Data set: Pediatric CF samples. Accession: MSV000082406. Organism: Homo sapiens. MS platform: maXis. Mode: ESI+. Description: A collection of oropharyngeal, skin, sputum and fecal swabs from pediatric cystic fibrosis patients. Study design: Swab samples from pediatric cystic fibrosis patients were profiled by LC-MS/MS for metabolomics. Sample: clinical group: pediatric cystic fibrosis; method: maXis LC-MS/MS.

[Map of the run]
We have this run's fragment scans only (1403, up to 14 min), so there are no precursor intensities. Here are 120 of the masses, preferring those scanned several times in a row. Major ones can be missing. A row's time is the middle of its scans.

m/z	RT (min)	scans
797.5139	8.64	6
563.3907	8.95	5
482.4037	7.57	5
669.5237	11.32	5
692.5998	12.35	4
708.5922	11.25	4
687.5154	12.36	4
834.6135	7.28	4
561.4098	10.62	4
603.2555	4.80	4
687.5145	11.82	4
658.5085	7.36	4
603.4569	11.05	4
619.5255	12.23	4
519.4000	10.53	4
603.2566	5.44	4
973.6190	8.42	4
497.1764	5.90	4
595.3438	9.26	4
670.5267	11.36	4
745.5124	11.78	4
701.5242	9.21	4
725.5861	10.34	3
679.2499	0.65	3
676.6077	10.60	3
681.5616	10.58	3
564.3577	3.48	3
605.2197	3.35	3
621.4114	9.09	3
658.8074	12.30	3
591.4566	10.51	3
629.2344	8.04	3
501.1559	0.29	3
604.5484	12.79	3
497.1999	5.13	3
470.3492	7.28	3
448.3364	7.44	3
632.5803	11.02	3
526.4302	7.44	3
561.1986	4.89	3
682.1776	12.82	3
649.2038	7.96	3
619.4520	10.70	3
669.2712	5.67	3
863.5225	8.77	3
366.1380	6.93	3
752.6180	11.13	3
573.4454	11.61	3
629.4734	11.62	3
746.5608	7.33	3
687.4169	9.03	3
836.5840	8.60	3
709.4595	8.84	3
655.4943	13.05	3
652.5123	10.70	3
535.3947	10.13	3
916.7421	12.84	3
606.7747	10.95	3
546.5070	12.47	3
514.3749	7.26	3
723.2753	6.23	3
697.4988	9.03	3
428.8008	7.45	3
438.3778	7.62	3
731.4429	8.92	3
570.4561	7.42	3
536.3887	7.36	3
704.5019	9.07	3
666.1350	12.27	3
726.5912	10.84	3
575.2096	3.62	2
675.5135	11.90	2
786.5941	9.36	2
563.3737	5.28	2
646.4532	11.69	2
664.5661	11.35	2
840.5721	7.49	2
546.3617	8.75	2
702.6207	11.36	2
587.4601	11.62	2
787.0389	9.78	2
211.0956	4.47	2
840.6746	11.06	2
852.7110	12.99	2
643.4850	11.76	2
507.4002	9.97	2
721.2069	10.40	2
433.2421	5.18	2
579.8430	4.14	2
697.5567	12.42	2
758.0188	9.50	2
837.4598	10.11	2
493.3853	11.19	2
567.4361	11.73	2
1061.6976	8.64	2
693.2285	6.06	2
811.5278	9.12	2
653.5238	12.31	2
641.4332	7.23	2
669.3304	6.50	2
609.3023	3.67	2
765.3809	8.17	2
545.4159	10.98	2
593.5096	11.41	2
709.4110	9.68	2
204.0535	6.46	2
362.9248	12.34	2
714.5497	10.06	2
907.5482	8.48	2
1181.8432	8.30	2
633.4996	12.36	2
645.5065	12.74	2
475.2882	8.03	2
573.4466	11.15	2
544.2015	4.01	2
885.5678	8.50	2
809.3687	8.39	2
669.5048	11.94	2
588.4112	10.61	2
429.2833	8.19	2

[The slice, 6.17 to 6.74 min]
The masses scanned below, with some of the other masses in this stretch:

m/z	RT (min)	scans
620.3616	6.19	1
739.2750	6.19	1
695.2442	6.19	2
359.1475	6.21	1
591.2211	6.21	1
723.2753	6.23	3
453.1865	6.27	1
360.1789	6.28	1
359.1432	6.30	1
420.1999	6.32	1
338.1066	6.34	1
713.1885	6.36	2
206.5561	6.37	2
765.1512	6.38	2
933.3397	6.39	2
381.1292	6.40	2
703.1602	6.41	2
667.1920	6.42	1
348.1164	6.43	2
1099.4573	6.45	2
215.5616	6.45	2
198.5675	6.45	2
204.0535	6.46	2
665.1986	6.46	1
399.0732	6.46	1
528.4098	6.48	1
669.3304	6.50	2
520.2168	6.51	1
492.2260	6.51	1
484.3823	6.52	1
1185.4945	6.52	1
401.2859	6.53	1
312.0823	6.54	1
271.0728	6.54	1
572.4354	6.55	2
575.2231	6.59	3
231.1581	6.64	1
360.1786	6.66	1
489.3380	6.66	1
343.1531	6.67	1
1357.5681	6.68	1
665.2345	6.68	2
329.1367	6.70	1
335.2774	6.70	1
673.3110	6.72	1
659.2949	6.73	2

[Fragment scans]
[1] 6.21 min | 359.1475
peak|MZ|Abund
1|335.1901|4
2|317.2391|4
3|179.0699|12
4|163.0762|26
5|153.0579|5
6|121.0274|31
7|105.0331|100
Tentative composition C20H23O6+.

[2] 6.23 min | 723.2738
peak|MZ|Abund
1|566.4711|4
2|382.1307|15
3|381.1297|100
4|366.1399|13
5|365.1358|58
Tentative composition C40H44NaO11+.

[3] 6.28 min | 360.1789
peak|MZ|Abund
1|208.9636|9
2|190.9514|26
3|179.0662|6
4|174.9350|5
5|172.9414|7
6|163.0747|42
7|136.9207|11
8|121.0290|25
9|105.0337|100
[M+NH4]+ of C20H22O5; a weak lead is Di(propylene glycol) dibenzoate, CC(COCC(C)OC(=O)c1ccccc1)OC(=O)c1ccccc1 or something close to it.
Chance of each structure for C20H22O5 [M+NH4]+: Di(propylene glycol) dibenzoate, CC(COCC(C)OC(=O)c1ccccc1)OC(=O)c1ccccc1 (18%); 2-(2-benzoyloxypropoxy)propyl benzoate, CC(COC(=O)c1ccccc1)OCC(C)OC(=O)c1ccccc1 (16%); 3-(3-benzoyloxypropoxy)propyl benzoate, O=C(OCCCOCCCOC(=O)c1ccccc1)c1ccccc1 (4%); none of these (62%)

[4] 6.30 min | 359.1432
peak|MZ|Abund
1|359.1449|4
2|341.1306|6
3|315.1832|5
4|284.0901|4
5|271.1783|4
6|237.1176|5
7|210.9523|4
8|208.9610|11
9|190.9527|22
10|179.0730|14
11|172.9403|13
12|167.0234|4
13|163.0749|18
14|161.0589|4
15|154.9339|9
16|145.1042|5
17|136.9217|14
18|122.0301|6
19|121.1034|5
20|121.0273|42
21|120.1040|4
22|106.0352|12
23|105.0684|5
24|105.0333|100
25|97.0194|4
Ranked ion formulas (unconfirmed): C15H23N2O8+, score 0.55. The first would be C15H22N2O8 as [M+H]+. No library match.

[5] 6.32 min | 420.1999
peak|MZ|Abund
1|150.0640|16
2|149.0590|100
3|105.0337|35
Peaks explained: 149.0590 C9H9O2+, 105.0337 C7H5O+. Likely 2-[2-[2-(2-benzoyloxyethoxy)ethoxy]ethoxy]ethyl benzoate, O=C(OCCOCCOCCOCCOC(=O)c1ccccc1)c1ccccc1 (C22H26O7, [M+NH4]+). Likely class: Benzene and substituted derivatives.
Chance of each structure for C22H26O7 [M+NH4]+: 2-[2-[2-(2-benzoyloxyethoxy)ethoxy]ethoxy]ethyl benzoate, O=C(OCCOCCOCCOCCOC(=O)c1ccccc1)c1ccccc1 (77%); none of these (23%)

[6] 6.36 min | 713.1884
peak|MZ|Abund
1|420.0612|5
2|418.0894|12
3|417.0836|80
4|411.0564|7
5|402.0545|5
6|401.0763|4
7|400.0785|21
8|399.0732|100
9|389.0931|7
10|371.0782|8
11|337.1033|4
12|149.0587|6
Ranked ion formulas (unconfirmed): C23H41N2O21S+, score 0.08. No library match.

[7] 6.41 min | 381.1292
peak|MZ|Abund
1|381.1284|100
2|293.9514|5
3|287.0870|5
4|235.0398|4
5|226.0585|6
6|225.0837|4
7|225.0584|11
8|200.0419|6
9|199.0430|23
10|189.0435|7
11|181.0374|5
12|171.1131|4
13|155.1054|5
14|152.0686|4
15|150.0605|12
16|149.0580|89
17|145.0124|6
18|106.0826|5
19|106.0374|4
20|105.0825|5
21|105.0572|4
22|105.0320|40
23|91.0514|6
Tentative composition C20H22NaO6+. This scan alone may not settle the call.

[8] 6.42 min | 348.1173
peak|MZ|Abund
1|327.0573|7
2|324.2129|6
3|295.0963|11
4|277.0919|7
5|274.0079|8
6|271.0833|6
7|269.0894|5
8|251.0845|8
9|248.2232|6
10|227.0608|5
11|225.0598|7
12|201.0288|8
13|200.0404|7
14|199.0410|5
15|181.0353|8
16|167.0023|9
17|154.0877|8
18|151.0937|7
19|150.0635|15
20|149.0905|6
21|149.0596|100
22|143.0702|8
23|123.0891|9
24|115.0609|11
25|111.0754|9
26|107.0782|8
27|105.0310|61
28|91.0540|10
Low-mass fragments fit 143.0702 C7H11O3+, 91.0540 C7H7+. No formula scored well. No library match.

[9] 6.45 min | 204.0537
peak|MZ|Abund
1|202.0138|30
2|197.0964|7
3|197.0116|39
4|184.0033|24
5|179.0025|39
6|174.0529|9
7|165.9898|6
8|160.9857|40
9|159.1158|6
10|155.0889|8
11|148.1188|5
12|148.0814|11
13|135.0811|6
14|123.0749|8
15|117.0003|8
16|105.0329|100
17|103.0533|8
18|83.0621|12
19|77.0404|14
No formula scored well. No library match.

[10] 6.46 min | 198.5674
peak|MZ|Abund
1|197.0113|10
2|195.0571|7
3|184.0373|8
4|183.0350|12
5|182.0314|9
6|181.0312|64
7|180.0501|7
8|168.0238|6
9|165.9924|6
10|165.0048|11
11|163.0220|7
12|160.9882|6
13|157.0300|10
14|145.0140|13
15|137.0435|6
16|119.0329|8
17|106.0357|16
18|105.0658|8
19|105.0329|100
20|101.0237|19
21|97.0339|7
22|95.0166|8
No formula scored well. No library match.

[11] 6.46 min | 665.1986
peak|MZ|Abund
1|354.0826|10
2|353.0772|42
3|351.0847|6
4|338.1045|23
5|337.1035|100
Ranked ion formulas (unconfirmed): C26H37N2O18+, score 0.12. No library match.

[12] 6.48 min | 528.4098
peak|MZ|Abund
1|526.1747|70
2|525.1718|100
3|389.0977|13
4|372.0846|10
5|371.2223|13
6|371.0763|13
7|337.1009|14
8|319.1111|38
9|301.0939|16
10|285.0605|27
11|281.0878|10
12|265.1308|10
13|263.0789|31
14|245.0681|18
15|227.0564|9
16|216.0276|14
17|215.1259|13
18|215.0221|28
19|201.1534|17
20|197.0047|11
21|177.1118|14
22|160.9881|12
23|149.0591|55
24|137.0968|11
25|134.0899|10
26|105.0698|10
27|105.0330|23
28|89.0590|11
Low-mass fragments fit 105.0698 C8H9+, 89.0590 C4H9O2+. No formula scored well. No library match.

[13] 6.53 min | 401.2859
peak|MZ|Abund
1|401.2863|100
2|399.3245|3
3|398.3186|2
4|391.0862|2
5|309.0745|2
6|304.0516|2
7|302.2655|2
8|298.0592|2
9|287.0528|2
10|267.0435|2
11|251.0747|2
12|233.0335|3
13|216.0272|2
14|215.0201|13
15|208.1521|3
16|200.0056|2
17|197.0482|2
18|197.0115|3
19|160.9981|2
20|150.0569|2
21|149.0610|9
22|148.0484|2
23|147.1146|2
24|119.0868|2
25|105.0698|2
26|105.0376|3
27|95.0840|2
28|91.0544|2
Low-mass fragments fit 105.0698 C8H9+, 91.0544 C7H7+. No formula scored well. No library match.

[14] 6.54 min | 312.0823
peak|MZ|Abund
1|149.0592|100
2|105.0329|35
Ranked ion formulas (unconfirmed): C12H14N3O7+, score 0.42; C10H19NO8P+, score 0.16. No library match.

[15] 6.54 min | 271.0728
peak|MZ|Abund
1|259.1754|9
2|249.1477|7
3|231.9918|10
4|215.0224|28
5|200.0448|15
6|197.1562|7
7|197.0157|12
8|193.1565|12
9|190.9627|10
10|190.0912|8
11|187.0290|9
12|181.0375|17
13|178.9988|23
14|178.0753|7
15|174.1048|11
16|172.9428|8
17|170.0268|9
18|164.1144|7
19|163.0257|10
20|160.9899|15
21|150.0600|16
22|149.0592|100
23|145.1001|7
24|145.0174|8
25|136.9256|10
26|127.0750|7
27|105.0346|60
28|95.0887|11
Low-mass fragments fit 145.1001 C11H13+, 127.0750 C7H11O2+. No formula scored well. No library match.

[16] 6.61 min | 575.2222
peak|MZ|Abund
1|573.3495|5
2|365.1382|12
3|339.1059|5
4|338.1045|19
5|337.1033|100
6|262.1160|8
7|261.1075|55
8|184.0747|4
Tentative composition C31H36NaO9+.

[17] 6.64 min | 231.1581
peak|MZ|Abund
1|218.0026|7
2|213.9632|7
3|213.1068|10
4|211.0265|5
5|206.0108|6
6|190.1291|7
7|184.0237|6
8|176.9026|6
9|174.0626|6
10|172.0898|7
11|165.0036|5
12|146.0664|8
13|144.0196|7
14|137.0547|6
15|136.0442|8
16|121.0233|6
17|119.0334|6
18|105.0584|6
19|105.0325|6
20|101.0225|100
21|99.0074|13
Likely formula C12H22O4 ([M+H]+, ion C12H23O4+).
Chance of each structure for C12H22O4 [M+H]+: Dibutyl succinate, CCCCOC(=O)CCC(=O)OCCCC (39%); Di-tert-butyl succinate, CC(C)(C)OC(=O)CCC(=O)OC(C)(C)C (5%); CCC(C)CCCCOC(=O)CCC(=O)O (in silico) (4%); none of these (52%)

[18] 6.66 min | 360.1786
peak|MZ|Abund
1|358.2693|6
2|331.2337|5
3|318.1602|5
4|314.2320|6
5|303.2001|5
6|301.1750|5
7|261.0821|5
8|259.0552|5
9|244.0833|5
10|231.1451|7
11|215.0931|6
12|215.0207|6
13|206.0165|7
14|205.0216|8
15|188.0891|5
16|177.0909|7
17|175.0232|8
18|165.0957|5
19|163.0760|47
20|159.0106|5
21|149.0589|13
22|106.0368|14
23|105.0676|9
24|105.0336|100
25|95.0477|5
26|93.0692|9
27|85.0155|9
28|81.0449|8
Assigned product ions: 149.0589 C9H9O2+, 105.0336 C7H5O+, 93.0692 C7H9+. Tentative composition C20H26NO5+.

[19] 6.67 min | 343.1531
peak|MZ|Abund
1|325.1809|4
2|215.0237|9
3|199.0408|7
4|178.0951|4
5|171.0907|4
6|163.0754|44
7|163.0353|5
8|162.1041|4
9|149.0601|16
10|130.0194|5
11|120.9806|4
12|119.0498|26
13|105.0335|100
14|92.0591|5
Likely Di(propylene glycol) dibenzoate, CC(COCC(C)OC(=O)c1ccccc1)OC(=O)c1ccccc1 or a close isomer (C20H22O5, [M+H]+).
Chance of each structure for C20H22O5 [M+H]+: Di(propylene glycol) dibenzoate, CC(COCC(C)OC(=O)c1ccccc1)OC(=O)c1ccccc1 (43%); 2-(2-benzoyloxypropoxy)propyl benzoate, CC(COC(=O)c1ccccc1)OCC(C)OC(=O)c1ccccc1 (10%); 3-(3-benzoyloxypropoxy)propyl benzoate, O=C(OCCCOCCCOC(=O)c1ccccc1)c1ccccc1 (8%); 2-(1-benzoyloxypropan-2-yloxy)propyl benzoate, CC(COC(=O)c1ccccc1)OC(C)COC(=O)c1ccccc1 (3%); none of these (36%)

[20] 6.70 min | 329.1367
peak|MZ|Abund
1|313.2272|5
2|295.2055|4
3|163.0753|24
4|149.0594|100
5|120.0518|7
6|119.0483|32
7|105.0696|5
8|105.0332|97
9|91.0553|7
[M+H]+ of C19H20O5; best candidate, uncertain: 2-(2-benzoyloxyethoxy)ethyl 4-methylbenzoate, Cc1ccc(C(=O)OCCOCCOC(=O)c2ccccc2)cc1. Likely class: Benzene and substituted derivatives.
Chance of each structure for C19H20O5 [M+H]+: 2-(2-benzoyloxyethoxy)ethyl 4-methylbenzoate, Cc1ccc(C(=O)OCCOCCOC(=O)c2ccccc2)cc1 (56%); none of these (44%)

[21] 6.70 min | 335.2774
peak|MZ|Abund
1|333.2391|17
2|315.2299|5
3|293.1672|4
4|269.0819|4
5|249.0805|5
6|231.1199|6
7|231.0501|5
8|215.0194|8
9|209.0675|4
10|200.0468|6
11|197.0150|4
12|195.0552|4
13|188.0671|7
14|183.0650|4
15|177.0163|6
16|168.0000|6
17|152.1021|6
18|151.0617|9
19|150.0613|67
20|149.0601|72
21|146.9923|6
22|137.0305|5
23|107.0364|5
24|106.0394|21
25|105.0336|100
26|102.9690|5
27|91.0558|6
Tentative composition C18H39O5+. This ion alone may not settle the call.

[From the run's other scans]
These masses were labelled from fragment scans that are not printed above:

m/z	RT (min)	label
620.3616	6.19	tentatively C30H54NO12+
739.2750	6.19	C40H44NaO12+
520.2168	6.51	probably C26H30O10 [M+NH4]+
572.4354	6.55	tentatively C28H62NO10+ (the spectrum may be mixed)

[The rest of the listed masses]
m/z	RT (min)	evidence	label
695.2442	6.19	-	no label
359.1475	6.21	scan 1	tentatively C20H23O6+
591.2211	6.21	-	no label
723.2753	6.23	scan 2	tentatively C40H44NaO11+
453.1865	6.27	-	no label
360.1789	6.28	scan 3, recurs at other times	tentatively Di(propylene glycol) dibenzoate or an isomer, C20H22O5 [M+NH4]+, usually a lab contaminant (perhaps background, or a peak's tail)
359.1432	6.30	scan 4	no label
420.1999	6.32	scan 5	likely 2-[2-[2-(2-benzoyloxyethoxy)ethoxy]ethoxy]ethyl benzoate, C22H26O7 [M+NH4]+, usually a lab contaminant
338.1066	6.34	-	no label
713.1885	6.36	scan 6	no label
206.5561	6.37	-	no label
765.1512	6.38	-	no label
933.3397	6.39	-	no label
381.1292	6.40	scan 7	tentatively C20H22NaO6+
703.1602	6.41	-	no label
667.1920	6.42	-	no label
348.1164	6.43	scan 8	no label
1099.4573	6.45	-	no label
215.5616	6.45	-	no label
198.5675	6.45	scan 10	no label
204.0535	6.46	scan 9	no label
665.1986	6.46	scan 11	no label
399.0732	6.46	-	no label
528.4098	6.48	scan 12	no label
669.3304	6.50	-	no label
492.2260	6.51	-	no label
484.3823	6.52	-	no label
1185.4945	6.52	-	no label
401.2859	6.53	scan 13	no label
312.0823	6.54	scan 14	no label
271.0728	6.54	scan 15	no label
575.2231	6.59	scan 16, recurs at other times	tentatively C31H36NaO9+ (perhaps background, or a peak's tail)
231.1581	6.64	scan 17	probably C12H22O4 [M+H]+
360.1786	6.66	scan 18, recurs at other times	tentatively C20H26NO5+ (perhaps background, or a peak's tail)
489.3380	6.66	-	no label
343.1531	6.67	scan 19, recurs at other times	likely Di(propylene glycol) dibenzoate or an isomer, C20H22O5 [M+H]+, usually a lab contaminant (perhaps background, or a peak's tail)
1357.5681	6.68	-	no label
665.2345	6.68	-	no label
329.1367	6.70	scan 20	tentatively 2-(2-benzoyloxyethoxy)ethyl 4-methylbenzoate, C19H20O5 [M+H]+, usually a lab contaminant
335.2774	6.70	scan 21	tentatively C18H39O5+
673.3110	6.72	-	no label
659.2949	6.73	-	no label